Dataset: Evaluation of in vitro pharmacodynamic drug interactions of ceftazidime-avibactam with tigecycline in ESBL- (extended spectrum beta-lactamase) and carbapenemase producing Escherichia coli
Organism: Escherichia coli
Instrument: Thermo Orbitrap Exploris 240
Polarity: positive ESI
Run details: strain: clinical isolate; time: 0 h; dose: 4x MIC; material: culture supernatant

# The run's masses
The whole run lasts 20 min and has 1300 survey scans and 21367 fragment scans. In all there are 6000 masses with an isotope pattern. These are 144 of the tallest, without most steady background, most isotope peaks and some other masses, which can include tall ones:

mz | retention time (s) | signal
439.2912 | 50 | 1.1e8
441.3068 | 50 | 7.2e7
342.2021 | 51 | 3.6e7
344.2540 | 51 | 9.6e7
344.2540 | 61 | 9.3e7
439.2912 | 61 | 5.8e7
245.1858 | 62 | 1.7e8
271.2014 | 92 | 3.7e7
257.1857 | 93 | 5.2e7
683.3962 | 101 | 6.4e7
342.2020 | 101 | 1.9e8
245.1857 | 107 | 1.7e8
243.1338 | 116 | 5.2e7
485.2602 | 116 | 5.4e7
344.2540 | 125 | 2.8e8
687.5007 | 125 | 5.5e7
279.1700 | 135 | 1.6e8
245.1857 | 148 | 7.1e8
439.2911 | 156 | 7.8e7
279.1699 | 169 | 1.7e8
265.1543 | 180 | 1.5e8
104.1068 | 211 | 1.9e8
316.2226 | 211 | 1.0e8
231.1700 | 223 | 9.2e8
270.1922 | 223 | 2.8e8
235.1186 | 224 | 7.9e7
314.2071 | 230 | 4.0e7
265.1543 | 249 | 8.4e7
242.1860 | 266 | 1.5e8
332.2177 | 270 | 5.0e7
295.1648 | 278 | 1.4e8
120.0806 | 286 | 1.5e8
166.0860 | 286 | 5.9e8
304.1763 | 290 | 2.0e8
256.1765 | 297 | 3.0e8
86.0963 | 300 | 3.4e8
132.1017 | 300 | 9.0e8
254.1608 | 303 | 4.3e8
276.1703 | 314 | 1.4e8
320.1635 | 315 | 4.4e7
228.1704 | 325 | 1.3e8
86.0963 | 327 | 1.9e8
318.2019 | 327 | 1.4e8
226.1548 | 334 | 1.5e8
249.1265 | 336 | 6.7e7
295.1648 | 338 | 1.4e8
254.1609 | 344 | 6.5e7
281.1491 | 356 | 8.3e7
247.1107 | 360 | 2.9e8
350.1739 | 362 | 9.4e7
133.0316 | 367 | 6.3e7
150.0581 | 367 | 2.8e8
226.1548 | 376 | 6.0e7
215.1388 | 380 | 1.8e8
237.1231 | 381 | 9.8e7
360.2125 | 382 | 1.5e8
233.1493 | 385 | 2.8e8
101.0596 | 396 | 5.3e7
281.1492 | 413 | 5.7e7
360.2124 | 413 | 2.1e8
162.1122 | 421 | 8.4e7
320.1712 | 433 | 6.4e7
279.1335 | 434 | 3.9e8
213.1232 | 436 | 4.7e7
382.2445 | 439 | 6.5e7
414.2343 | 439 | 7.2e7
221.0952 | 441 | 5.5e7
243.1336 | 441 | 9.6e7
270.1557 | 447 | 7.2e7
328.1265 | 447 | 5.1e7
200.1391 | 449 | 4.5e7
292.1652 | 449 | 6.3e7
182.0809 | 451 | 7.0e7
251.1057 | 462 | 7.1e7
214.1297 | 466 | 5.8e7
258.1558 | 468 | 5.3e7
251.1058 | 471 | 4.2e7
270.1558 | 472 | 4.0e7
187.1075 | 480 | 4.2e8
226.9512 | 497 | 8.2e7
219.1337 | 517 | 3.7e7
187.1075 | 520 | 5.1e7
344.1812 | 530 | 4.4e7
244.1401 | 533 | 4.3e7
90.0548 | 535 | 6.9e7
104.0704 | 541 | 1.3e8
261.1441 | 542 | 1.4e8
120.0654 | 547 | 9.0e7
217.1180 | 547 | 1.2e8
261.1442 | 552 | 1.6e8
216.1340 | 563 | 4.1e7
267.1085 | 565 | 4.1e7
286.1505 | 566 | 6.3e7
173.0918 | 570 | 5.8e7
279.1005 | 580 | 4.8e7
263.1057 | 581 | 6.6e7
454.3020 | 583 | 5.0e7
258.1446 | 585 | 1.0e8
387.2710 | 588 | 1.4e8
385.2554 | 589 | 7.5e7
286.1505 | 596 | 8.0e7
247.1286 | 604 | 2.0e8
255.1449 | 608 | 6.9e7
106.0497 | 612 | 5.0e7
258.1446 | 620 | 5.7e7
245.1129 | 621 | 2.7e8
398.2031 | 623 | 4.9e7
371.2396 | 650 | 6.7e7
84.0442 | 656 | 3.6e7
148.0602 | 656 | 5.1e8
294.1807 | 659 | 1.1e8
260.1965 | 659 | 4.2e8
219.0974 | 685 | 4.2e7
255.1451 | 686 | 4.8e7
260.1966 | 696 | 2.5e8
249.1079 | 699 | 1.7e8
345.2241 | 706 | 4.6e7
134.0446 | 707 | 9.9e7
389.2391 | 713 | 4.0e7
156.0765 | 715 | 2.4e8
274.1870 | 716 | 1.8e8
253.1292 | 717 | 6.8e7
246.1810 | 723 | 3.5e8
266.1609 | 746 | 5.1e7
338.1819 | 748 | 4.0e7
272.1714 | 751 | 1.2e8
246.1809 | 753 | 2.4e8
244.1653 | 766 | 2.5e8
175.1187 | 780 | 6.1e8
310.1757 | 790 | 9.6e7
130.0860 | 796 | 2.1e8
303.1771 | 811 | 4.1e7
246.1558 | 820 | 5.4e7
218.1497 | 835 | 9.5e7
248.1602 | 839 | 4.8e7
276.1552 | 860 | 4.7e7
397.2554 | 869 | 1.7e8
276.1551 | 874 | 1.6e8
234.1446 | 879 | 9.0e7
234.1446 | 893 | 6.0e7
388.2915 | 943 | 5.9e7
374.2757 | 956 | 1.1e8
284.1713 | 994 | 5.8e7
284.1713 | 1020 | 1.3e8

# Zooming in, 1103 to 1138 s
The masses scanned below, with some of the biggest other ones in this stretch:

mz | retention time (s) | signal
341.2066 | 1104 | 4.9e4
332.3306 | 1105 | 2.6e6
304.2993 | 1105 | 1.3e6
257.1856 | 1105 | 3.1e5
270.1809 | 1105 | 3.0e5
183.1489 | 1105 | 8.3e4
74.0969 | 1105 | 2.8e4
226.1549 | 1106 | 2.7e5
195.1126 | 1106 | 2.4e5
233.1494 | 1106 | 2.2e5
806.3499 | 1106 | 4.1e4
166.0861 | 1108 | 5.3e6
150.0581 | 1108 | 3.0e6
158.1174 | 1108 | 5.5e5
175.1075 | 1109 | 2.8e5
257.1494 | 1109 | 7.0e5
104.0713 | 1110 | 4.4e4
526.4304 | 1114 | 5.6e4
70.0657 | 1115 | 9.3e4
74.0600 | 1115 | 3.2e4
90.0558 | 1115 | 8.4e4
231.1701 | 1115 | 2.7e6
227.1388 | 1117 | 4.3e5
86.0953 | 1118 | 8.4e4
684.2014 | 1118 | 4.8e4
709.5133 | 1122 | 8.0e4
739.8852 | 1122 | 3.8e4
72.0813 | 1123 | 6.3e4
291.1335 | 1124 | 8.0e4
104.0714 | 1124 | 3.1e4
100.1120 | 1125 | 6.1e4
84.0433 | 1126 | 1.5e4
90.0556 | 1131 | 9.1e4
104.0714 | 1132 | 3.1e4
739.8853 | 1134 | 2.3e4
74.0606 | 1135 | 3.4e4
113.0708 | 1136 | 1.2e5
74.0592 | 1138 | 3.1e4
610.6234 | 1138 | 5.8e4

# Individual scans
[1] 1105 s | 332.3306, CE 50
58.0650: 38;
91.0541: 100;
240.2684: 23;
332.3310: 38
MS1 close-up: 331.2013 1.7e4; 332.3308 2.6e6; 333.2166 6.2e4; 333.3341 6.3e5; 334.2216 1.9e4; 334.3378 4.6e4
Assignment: [M]+ of C23H42N: Benzyl-dimethyl-tetradecylammonium, CCCCCCCCCCCCCC[N+](C)(C)Cc1ccccc1, or an isomer much like it.
Annotated peaks:
  58.0650: C3H8N+
  91.0541: C7H7+
  240.2684: C16H34N+ loss of C7H8
  332.3310: C23H42N+ precursor

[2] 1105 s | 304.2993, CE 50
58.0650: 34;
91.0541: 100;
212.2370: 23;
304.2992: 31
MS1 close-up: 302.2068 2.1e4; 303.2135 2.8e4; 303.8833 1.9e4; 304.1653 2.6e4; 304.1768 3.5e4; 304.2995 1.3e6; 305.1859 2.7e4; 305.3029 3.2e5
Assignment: [M]+ of C21H38N: Benzododecinium, CCCCCCCCCCCC[N+](C)(C)Cc1ccccc1, or an isomer much like it. Class: Benzene and substituted derivatives.
Annotated peaks:
  58.0650: C3H8N+
  91.0541: C7H7+
  212.2370: C14H30N+ loss of C7H8
  304.2992: C21H38N+ precursor

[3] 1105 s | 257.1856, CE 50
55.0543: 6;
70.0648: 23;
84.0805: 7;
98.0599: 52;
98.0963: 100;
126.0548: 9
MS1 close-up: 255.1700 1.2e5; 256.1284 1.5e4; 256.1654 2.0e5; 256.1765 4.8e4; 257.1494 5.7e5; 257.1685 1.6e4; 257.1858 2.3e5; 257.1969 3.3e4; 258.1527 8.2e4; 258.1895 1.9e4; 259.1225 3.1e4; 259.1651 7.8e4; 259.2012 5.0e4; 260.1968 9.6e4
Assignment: The ion is C13H25N2O3+. Class: Carboxylic acids and derivatives.
Annotated peaks:
  55.0543: C4H7+
  70.0648: C4H8N+
  84.0805: C5H10N+
  98.0599: C5H8NO+
  98.0963: C6H12N+
  126.0548: C6H8NO2+

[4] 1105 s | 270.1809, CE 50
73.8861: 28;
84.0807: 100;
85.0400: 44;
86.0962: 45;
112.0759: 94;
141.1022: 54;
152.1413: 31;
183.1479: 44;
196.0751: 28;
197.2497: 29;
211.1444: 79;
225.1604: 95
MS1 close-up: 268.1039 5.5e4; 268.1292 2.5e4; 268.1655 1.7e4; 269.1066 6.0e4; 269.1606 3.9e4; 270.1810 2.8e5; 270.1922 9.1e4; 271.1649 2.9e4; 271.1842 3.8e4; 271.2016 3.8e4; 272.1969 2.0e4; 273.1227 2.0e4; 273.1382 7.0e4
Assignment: The ion is C13H24N3O3+.
Annotated peaks:
  84.0807: C5H10N+
  85.0400: C3H5N2O+
  86.0962: C5H12N+
  112.0759: C6H10NO+
  141.1022: C7H13N2O+
  211.1444: C11H19N2O2+ loss of C2H5NO
  225.1604: C12H21N2O2+ loss of CH3NO

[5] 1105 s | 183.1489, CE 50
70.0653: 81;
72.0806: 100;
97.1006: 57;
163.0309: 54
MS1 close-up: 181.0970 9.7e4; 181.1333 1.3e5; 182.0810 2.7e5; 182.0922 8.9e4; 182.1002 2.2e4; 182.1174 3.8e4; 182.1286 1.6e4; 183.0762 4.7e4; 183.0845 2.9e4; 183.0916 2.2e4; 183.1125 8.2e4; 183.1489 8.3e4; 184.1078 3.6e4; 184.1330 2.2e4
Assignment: C10H19N2O+; most likely C10H18N2O as [M+H]+. No structure assigned. Class: Carboxylic acids and derivatives.
Candidates for C10H18N2O [M+H]+, with the chance of each:
  1-(4-ethyl-3-propyl-3,4-dihydropyrazol-2-yl)ethanone, CCCC1C(CC)C=NN1C(C)=O, p=0.15
  none of these, p=0.85
Annotated peaks:
  70.0653: C4H8N+
  72.0806: C4H10N+
  97.1006: C7H13+ loss of C3H6N2O

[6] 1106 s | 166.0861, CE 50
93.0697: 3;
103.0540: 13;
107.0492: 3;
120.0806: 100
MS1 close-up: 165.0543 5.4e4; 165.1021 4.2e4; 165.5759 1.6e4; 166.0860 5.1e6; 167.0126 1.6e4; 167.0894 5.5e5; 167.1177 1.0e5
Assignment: Phenylalanine, C9H11NO2, [M+H]+, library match (level 2). SMILES C(c1ccccc1)C(N)C(=O)O. (Organic acids and derivatives > Carboxylic acids and derivatives).
Annotated peaks:
  93.0697: C7H9+ loss of C2H3NO2
  103.0540: C8H7+ loss of CH5NO2
  107.0492: C7H7O+ loss of C2H5NO
  120.0806: C8H10N+ loss of CH2O2

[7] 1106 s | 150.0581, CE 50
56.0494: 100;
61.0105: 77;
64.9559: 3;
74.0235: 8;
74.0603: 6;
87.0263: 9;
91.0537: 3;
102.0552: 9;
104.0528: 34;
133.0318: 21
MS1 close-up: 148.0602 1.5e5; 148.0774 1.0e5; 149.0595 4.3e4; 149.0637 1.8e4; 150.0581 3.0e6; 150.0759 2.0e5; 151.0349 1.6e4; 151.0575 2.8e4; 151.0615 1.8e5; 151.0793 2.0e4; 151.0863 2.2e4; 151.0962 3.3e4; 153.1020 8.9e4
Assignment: [M+H]+, C5H11NO2S, S(C)CCC(N)C(=O)O, Methionine [level 2]. Belongs to Organic acids and derivatives > Carboxylic acids and derivatives.
Annotated peaks:
  56.0494: C3H6N+ loss of C2H6O2S
  61.0105: C2H5S+ loss of C3H7NO2
  74.0235: C2H4NO2+ loss of C3H8S
  74.0603: C3H8NO+ loss of C2H4OS
  87.0263: C4H7S+ loss of CH5NO2
  102.0552: C4H8NO2+ loss of CH4S
  104.0528: C4H10NS+ loss of CH2O2
  133.0318: C5H9O2S+ loss of NH3

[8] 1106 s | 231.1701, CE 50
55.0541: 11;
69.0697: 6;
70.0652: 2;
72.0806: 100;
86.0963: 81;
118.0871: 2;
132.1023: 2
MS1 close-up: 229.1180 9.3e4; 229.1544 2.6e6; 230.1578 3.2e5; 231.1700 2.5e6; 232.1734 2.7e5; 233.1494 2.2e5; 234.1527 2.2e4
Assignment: C11H22N2O3, seen as [M+H]+. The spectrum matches ValylIsoleucine, CCC(C)C(NC(=O)C(N)C(C)C)C(=O)O (MSI level 2). Isomers are not excluded.
Annotated peaks:
  55.0541: C4H7+
  70.0652: C4H8N+
  72.0806: C4H10N+
  86.0963: C5H12N+
  132.1023: C6H14NO2+ loss of C5H9NO

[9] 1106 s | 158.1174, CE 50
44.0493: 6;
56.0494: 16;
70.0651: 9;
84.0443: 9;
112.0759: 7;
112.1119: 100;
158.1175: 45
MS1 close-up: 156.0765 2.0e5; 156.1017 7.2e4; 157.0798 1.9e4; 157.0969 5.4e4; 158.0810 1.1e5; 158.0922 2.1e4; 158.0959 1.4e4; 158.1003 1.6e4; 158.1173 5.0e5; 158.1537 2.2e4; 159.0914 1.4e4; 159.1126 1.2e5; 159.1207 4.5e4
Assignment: C8H16NO2+; most likely C8H15NO2 as [M+H]+. No structure assigned.
Candidates for C8H15NO2 [M+H]+, with the chance of each:
  2-(ethenylamino)-4-methylpentanoic acid, C=CNC(CC(C)C)C(=O)O, p=0.18
  2-methyl-4-(2-methylpropyl)-1,3-oxazolidin-5-one, CC(C)CC1NC(C)OC1=O, p=0.09
  2-(pentylideneamino)propanoic acid, CCCCC=NC(C)C(=O)O, p=0.06
  C=CNC(C(=O)O)C(C)CC (in silico), p=0.05
  none of these, p=0.62
Annotated peaks:
  44.0493: C2H6N+
  56.0494: C3H6N+
  70.0651: C4H8N+ loss of C4H8O2
  84.0443: C4H6NO+ loss of C4H10O
  112.0759: C6H10NO+ loss of C2H6O
  112.1119: C7H14N+ loss of CH2O2
  158.1175: C8H16NO2+ precursor

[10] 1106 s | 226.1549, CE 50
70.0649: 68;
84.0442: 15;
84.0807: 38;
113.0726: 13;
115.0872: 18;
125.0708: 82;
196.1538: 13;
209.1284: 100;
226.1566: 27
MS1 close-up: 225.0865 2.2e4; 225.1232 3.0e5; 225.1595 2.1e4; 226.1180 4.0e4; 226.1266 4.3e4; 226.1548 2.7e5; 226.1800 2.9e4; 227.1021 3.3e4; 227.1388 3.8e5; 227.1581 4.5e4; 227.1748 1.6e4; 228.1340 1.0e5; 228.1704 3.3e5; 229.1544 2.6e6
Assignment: C11H20N3O2+; most likely C11H19N3O2 as [M+H]+. No structure assigned. Class: Carboxylic acids and derivatives.
Annotated peaks:
  70.0649: C4H8N+
  84.0442: C4H6NO+
  84.0807: C5H10N+
  115.0872: C5H11N2O+
  125.0708: C6H9N2O+
  209.1284: C11H17N2O2+ loss of NH3
  226.1566: C11H20N3O2+ precursor

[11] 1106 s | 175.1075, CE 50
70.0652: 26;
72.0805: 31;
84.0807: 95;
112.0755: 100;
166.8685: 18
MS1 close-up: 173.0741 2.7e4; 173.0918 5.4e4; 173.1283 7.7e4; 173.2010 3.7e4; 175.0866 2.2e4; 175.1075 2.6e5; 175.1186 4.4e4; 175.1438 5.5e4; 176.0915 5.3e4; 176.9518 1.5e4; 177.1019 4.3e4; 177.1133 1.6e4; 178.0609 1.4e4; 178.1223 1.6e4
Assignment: The ion is C7H15N2O3+. Class: Carboxylic acids and derivatives.
Candidates for C7H14N2O3 [M+H]+, with the chance of each:
  N-epsilon-Formyl-L-lysine, NC(CCCCNC=O)C(=O)O, p=0.20
  none of these, p=0.80
Annotated peaks:
  70.0652: C4H8N+
  72.0805: C4H10N+
  84.0807: C5H10N+ loss of C2H5NO3
  112.0755: C6H10NO+ loss of CH5NO2

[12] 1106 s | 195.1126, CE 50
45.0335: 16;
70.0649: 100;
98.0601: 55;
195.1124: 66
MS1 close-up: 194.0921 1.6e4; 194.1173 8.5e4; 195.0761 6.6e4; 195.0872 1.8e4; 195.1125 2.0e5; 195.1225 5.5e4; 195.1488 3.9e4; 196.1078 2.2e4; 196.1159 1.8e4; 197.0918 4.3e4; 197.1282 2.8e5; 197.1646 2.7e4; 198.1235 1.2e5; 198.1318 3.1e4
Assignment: The ion is C10H15N2O2+.
Annotated peaks:
  45.0335: C2H5O+
  70.0649: C4H8N+
  98.0601: C5H8NO+ loss of C5H7NO
  195.1124: C10H15N2O2+ precursor

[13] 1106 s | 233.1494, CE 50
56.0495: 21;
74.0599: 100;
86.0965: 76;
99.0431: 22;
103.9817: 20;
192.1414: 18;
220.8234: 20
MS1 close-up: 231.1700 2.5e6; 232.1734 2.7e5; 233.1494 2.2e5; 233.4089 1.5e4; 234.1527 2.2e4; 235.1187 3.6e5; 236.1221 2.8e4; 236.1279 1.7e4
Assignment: C10H21N2O4+; most likely C10H20N2O4 as [M+H]+. No structure assigned. Class: Carboxylic acids and derivatives.
Candidates for C10H20N2O4 [M+H]+, with the chance of each:
  Threonylleucine, CC(C)CC(NC(=O)C(N)C(C)O)C(=O)O, p=0.11
  Thr-Ile, CCC(C)C(NC(=O)C(N)C(C)O)C(=O)O, p=0.05
  none of these, p=0.84
Annotated peaks:
  56.0495: C3H6N+
  74.0599: C3H8NO+
  86.0965: C5H12N+
  99.0431: C5H7O2+

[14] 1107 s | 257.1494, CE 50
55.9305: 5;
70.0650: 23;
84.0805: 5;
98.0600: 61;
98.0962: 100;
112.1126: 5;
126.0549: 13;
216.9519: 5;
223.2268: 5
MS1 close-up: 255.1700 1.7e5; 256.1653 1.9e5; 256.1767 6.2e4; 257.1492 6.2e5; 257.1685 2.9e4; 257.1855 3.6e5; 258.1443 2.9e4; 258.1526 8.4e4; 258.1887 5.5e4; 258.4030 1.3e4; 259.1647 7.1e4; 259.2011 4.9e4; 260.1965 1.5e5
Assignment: C12H21N2O4+; most likely C12H20N2O4 as [M+H]+. No structure assigned. Class: Carboxylic acids and derivatives.
Candidates for C12H20N2O4 [M+H]+, with the chance of each:
  CCC(C)C(NC(=O)CN1CCCC1=O)C(=O)O, p=0.10
  CC(C)CC(NC(=O)C1CCCN1C=O)C(=O)O (in silico), p=0.06
  CCC(C)C(NC(=O)C1CCCN1C=O)C(=O)O (in silico), p=0.05
  CC(C)CC(NC(=O)CN1CCCC1=O)C(=O)O, p=0.03
  none of these, p=0.76
Annotated peaks:
  70.0650: C4H8N+
  84.0805: C5H10N+
  98.0600: C5H8NO+
  98.0962: C6H12N+
  112.1126: C7H14N+
  126.0549: C6H8NO2+

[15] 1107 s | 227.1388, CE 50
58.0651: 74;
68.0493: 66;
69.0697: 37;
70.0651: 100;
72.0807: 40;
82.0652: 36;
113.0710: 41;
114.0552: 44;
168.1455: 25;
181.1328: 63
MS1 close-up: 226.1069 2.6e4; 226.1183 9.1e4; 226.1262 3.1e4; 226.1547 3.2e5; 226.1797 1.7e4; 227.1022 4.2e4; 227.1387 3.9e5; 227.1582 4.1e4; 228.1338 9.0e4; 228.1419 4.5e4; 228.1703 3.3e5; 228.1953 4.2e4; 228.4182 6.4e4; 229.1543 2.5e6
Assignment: C11H19N2O3+; most likely C11H18N2O3 as [M+H]+. No structure assigned. Class: Carboxylic acids and derivatives.
Candidates for C11H18N2O3 [M+H]+, with the chance of each:
  cyclo(L-Leu-L-4-Hyp), CC(C)CC1NC(=O)C2CC(O)CN2C1=O, p=0.12
  CC(C)CC1NC(=O)C2C(O)CCN2C1=O, p=0.10
  CCC(C)C1NC(=O)C2C(O)CCN2C1=O, p=0.07
  CCC(C)C1NC(=O)C2CCC(O)N2C1=O, p=0.04
  Staphyloamide A, CCC(C)C1NC(=O)C2(O)CCCN2C1=O, p=0.04
  none of these, p=0.63
Annotated peaks:
  58.0651: C3H8N+
  68.0493: C4H6N+
  69.0697: C5H9+
  70.0651: C4H8N+
  72.0807: C4H10N+
  82.0652: C5H8N+
  113.0710: C5H9N2O+
  114.0552: C5H8NO2+
  181.1328: C10H17N2O+ loss of CH2O2

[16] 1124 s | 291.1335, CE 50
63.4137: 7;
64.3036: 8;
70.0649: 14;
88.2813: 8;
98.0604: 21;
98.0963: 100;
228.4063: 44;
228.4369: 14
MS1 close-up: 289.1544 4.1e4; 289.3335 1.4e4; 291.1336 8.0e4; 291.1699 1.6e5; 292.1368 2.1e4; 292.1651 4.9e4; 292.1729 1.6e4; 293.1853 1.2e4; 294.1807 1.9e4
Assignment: C15H19N2O4+; most likely C15H18N2O4 as [M+H]+. No structure assigned. The spectrum may be mixed.
Annotated peaks:
  70.0649: C4H8N+
  98.0604: C5H8NO+
  98.0963: C6H12N+

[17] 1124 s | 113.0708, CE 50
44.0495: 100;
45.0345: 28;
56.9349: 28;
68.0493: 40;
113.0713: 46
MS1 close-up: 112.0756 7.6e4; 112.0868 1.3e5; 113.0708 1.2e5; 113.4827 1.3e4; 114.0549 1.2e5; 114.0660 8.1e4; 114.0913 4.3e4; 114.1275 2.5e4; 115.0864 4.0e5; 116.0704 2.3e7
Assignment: The ion is C5H9N2O+.
Annotated peaks:
  44.0495: C2H6N+ loss of C3H3NO
  68.0493: C4H6N+ loss of CH3NO
  113.0713: C5H9N2O+ precursor

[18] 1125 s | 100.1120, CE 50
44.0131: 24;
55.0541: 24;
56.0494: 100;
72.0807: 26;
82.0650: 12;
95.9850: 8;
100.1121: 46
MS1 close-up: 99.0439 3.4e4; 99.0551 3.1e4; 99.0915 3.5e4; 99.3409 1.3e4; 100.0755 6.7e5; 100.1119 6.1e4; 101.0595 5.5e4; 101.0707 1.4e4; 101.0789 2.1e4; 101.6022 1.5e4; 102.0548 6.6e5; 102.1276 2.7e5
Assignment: C6H14N+; most likely C6H13N as [M+H]+. No structure assigned.
Candidates for C6H13N [M+H]+, with the chance of each:
  Cyclohexylamine, NC1CCCCC1, p=0.20
  4-Methylpiperidine, CC1CCNCC1, p=0.08
  Hexamethyleneimine, C1CCCNCC1, p=0.03
  none of these, p=0.69
Annotated peaks:
  55.0541: C4H7+ loss of C2H7N
  56.0494: C3H6N+ loss of C3H8
  72.0807: C4H10N+ loss of C2H4
  100.1121: C6H14N+ precursor

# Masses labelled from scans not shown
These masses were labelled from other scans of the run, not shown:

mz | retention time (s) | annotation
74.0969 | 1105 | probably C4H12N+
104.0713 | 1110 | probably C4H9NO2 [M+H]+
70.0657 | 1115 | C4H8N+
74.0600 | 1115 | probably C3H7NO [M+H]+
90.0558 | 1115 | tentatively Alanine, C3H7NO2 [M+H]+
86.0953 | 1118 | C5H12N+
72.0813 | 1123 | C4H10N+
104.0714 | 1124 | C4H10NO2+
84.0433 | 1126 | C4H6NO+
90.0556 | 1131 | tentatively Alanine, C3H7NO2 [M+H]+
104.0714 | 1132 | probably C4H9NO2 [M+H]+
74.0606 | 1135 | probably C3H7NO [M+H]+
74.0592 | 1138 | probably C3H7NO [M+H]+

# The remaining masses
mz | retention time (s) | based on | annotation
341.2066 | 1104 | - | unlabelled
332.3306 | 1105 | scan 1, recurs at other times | Benzyl-dimethyl-tetradecylammonium or an isomer, C23H42N [M]+, usually a lab contaminant (perhaps background, or a peak's tail)
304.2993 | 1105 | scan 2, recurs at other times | Benzododecinium or an isomer, C21H38N [M]+, usually a lab contaminant (perhaps background, or a peak's tail)
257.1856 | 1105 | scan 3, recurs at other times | C13H25N2O3+ (perhaps background, or a peak's tail)
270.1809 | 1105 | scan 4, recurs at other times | C13H24N3O3+ (perhaps background, or a peak's tail)
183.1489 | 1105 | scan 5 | probably C10H18N2O [M+H]+
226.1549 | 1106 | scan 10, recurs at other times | probably C11H19N3O2 [M+H]+ (perhaps background, or a peak's tail)
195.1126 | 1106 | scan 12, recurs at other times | C10H15N2O2+ (perhaps background, or a peak's tail)
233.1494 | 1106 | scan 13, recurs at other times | probably C10H20N2O4 [M+H]+ (perhaps background, or a peak's tail)
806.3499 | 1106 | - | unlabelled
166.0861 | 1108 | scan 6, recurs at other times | putatively Phenylalanine, C9H11NO2 [M+H]+ (perhaps background, or a peak's tail)
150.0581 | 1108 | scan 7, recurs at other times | putatively Methionine, C5H11NO2S [M+H]+ (perhaps background, or a peak's tail)
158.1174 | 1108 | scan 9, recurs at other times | probably C8H15NO2 [M+H]+ (perhaps background, or a peak's tail)
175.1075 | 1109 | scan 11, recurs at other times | C7H15N2O3+ (perhaps background, or a peak's tail)
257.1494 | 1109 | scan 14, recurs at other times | probably C12H20N2O4 [M+H]+ (perhaps background, or a peak's tail)
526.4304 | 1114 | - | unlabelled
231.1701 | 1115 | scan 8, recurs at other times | putatively ValylIsoleucine or an isomer, C11H22N2O3 [M+H]+ (perhaps background, or a peak's tail)
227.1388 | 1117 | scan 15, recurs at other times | probably C11H18N2O3 [M+H]+ (perhaps background, or a peak's tail)
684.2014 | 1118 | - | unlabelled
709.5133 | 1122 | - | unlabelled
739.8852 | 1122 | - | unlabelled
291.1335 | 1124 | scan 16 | probably C15H18N2O4 [M+H]+ (the spectrum may be mixed)
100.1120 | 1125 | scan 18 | probably C6H13N [M+H]+
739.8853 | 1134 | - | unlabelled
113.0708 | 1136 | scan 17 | C5H9N2O+
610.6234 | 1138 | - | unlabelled